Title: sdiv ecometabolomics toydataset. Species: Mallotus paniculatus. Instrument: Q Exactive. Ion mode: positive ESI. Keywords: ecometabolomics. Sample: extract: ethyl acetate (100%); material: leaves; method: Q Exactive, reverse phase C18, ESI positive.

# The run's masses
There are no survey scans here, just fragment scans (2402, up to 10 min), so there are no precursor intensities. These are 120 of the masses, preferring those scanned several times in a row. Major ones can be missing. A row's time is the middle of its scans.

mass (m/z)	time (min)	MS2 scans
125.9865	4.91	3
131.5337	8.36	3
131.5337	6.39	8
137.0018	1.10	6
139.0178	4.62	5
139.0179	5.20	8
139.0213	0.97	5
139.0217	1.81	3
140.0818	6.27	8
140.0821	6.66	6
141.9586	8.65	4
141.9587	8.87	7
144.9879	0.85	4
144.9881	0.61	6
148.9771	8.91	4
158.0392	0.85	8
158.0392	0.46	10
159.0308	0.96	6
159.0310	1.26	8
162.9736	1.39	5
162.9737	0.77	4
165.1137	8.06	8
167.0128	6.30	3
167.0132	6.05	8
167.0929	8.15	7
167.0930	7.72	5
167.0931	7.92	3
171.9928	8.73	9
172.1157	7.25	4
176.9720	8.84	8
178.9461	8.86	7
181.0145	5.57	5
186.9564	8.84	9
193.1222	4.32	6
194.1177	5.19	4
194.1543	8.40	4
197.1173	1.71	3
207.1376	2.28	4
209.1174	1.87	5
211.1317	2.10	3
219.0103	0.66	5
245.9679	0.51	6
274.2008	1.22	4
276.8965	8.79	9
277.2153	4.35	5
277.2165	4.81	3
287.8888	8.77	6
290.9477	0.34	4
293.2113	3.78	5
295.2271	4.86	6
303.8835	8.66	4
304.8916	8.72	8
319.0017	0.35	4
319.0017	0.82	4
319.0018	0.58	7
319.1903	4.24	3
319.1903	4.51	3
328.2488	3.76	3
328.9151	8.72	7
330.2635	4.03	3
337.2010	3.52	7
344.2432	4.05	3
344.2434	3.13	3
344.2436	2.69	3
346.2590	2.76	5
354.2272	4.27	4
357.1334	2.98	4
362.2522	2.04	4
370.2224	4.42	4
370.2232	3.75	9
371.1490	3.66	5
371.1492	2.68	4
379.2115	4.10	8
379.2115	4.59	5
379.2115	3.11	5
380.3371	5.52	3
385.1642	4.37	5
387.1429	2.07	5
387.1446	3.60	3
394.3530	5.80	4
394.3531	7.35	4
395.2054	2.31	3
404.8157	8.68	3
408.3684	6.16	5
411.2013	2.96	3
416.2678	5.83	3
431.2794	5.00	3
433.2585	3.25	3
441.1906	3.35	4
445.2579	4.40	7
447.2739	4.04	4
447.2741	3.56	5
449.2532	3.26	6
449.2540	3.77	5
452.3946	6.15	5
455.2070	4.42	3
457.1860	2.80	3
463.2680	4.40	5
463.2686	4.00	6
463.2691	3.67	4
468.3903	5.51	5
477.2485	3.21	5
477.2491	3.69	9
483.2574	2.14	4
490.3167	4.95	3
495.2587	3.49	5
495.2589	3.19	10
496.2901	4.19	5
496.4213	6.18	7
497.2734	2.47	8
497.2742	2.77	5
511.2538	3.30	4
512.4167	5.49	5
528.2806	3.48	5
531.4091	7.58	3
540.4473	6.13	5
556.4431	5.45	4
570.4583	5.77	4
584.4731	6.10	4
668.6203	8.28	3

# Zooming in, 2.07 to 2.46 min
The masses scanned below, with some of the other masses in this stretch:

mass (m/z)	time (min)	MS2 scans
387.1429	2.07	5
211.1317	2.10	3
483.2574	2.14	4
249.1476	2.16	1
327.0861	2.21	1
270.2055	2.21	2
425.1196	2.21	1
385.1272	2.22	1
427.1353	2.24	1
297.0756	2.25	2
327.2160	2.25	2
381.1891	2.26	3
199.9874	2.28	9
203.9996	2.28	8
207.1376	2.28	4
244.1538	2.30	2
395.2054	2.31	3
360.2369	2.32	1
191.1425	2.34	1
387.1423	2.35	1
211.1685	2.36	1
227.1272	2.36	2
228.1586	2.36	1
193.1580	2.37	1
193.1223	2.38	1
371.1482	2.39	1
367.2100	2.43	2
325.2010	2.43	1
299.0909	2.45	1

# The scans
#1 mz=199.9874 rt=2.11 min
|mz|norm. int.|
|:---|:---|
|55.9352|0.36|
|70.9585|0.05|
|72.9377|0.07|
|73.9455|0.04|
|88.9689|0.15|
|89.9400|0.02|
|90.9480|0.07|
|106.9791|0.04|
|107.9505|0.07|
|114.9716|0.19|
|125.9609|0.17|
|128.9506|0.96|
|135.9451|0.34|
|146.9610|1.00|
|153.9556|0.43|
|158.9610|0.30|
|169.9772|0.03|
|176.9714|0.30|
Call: Reads as inorganic or metal-containing ion. (p = 0.80)

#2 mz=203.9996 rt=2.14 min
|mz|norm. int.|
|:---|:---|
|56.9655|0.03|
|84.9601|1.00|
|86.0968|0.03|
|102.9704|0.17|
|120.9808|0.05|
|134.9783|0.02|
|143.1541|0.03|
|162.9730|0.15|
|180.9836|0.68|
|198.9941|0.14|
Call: Reads as inorganic or metal-containing ion. (p = 0.80)

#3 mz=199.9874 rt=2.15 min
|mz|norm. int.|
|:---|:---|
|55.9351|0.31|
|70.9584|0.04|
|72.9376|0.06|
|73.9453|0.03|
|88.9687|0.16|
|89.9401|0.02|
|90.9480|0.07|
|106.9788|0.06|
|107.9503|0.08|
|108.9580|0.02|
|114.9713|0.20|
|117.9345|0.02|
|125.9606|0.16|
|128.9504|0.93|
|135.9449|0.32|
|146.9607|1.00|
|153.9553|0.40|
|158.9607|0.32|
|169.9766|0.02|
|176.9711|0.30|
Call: Reads as inorganic or metal-containing ion. (p = 0.80)

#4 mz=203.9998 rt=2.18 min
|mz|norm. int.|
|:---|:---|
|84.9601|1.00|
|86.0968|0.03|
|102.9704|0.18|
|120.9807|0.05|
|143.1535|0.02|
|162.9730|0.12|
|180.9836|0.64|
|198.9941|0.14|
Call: Reads as inorganic or metal-containing ion. (p = 0.80)

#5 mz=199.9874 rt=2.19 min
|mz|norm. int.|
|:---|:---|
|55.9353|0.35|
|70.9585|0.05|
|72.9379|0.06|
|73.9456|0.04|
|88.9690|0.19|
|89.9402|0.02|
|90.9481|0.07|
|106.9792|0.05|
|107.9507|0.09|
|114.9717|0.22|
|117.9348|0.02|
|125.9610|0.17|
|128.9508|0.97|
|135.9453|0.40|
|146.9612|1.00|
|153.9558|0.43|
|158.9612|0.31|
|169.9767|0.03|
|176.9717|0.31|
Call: Reads as inorganic or metal-containing ion. (p = 0.80)

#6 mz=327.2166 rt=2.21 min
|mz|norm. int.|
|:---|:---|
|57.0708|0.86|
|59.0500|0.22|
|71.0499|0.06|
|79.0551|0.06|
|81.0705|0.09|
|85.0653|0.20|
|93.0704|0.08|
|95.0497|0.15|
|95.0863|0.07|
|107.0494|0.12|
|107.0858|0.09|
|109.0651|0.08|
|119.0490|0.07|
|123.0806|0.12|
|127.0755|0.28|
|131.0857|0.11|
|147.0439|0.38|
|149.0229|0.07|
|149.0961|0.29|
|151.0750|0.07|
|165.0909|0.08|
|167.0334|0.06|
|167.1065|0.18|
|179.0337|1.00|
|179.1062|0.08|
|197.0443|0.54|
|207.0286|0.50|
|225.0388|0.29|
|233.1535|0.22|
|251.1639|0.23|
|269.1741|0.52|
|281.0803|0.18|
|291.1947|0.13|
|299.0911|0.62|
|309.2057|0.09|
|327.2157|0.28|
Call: Best ion formula, uncertain: C18H31O5+. (p = 0.81)

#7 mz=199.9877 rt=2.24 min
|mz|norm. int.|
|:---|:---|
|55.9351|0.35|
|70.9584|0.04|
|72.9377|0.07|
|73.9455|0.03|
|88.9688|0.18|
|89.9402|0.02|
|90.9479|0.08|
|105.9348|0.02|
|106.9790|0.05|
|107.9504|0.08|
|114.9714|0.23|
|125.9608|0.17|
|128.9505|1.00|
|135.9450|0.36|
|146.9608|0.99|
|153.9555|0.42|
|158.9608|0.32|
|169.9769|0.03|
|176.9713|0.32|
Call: Reads as inorganic or metal-containing ion. (p = 0.80)

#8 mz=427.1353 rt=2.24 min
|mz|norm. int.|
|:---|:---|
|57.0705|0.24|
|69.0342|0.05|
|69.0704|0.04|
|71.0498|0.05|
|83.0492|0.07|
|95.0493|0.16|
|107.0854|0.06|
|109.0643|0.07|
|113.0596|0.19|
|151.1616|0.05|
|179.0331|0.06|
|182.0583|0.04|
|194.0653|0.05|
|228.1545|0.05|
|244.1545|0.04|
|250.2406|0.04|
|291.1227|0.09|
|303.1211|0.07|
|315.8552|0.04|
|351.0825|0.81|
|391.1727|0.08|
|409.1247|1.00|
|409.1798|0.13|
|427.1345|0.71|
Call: Tentative formulas, best first: C18H23N2O10+, score 0.74. If right, neutral C18H22N2O10, [M+H]+. If C18H23N2O10+: peaks explained: 409.1247 C18H21N2O9+, 351.0825 C15H15N2O8+, 57.0705 C4H9+. Mass differences fit H2O to 409.1247.

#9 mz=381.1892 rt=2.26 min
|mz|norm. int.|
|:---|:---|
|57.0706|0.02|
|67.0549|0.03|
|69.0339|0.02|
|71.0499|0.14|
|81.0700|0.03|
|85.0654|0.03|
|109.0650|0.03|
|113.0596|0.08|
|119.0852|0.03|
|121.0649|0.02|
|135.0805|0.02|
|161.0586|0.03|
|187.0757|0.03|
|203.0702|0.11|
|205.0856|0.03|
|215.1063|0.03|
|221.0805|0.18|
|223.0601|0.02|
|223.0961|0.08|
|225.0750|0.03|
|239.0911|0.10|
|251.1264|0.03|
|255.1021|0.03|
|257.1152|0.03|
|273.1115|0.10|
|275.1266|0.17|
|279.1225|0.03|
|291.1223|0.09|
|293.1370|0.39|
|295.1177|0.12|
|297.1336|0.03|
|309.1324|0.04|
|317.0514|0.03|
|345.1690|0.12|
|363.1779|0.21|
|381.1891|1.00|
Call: C20H29O7+; most likely C20H28O7 as [M+H]+. No structure assigned. A better scan would help confirm this. (p = 0.76)

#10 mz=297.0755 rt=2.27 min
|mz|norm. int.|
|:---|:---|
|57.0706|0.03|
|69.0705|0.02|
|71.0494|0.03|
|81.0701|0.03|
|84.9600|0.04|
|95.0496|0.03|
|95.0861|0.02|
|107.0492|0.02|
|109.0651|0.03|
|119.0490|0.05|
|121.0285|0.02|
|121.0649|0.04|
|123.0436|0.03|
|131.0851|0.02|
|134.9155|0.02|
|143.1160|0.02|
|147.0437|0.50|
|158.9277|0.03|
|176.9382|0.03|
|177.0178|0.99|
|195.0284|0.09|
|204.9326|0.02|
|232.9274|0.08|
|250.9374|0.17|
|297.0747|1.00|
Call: Fragments: 177.0178 C9H5O4+, 147.0437 C9H7O2+. C17H13O5+; most likely C17H12O5 as [M+H]+. No structure assigned. (p = 0.90).
Possible structures for C17H12O5 [M+H]+ (probability):
  O=C1CC(c2ccc(O)cc2)Oc2cc3occc3c(O)c21 0.14
  O=C1CC(c2ccc(O)cc2)Oc2c1cc(O)c1occc21 (in silico) 0.04
  not listed 0.82

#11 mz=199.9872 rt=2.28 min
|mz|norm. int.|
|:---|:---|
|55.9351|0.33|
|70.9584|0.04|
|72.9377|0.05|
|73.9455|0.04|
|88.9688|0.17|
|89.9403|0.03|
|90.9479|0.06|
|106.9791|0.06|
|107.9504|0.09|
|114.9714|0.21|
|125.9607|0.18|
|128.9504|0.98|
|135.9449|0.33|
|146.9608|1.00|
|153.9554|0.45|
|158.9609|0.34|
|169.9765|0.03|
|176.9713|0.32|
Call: Reads as inorganic or metal-containing ion. (p = 0.80)

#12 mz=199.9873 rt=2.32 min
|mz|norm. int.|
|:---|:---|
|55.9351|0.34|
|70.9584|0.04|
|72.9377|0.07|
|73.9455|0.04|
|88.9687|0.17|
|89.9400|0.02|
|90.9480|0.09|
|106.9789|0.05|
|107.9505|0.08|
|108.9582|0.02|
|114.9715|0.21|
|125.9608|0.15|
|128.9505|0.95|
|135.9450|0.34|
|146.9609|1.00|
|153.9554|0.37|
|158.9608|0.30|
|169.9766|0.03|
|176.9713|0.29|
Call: Reads as inorganic or metal-containing ion. (p = 0.80)

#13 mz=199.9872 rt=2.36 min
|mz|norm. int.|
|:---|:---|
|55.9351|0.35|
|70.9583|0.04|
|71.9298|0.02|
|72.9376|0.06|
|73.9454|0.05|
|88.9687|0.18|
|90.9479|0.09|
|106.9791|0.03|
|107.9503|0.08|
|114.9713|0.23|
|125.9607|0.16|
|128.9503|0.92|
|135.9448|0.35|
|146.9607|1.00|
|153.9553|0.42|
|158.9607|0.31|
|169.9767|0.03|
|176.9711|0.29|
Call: Reads as inorganic or metal-containing ion. (p = 0.80)

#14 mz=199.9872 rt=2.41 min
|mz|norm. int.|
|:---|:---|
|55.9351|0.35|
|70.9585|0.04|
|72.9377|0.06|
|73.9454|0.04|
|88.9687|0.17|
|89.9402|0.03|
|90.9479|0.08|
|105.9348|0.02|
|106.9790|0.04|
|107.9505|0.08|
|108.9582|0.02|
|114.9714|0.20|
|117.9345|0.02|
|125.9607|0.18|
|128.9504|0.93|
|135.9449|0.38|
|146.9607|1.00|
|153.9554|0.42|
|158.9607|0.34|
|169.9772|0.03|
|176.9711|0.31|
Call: Reads as inorganic or metal-containing ion. (p = 0.80)

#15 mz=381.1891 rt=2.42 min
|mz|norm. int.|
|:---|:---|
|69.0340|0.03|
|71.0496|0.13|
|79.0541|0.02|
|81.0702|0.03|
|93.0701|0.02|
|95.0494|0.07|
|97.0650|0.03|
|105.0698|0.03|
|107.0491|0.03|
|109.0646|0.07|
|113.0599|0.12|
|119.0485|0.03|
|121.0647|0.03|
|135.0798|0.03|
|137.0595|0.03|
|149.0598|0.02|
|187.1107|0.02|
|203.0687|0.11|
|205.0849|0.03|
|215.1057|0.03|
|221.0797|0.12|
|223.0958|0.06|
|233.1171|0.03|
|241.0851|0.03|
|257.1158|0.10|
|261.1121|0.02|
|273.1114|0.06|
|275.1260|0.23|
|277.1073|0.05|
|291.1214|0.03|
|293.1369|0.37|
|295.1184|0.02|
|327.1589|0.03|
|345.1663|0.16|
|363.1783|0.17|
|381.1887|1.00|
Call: Tentative formulas, best first: C18H30NaO7+, score 0.56. If right, neutral C18H30O7, [M+Na]+. Mass differences fit H2O to 363.1783. Small ions: 105.0698 C8H9+, 93.0701 C7H9+, 81.0702 C6H9+, 71.0496 C4H7O+, 69.0340 C4H5O+.

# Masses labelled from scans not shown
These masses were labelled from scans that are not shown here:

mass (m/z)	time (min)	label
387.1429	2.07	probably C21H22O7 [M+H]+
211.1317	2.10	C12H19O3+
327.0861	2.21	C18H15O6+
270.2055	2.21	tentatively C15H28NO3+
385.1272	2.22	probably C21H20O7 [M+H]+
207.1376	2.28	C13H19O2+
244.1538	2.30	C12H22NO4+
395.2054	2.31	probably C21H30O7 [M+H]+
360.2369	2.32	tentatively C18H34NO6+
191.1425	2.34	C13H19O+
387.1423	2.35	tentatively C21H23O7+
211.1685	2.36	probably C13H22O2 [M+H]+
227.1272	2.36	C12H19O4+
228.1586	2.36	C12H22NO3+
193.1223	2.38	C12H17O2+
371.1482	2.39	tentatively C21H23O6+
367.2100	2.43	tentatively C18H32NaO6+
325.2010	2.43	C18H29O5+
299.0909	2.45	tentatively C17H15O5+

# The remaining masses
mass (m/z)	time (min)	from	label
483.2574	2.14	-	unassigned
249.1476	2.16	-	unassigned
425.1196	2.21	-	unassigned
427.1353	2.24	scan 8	unassigned
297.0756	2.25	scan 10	probably C17H12O5 [M+H]+
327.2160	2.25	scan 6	tentatively C18H31O5+
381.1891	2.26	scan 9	probably C20H28O7 [M+H]+
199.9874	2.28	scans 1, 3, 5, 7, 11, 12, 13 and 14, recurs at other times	probably an inorganic or metal-containing ion (perhaps background, or a peak's tail)
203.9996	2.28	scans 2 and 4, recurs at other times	probably an inorganic or metal-containing ion (perhaps background, or a peak's tail)
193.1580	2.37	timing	probably [M+H-H2O]+ of the molecule that gives 211.1685 (C13H22O2)

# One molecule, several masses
- At 2.36 min, 2 masses probably come from one molecule, C13H22O2: 211.1685 [M+H]+ and 193.1580 [M+H-H2O]+.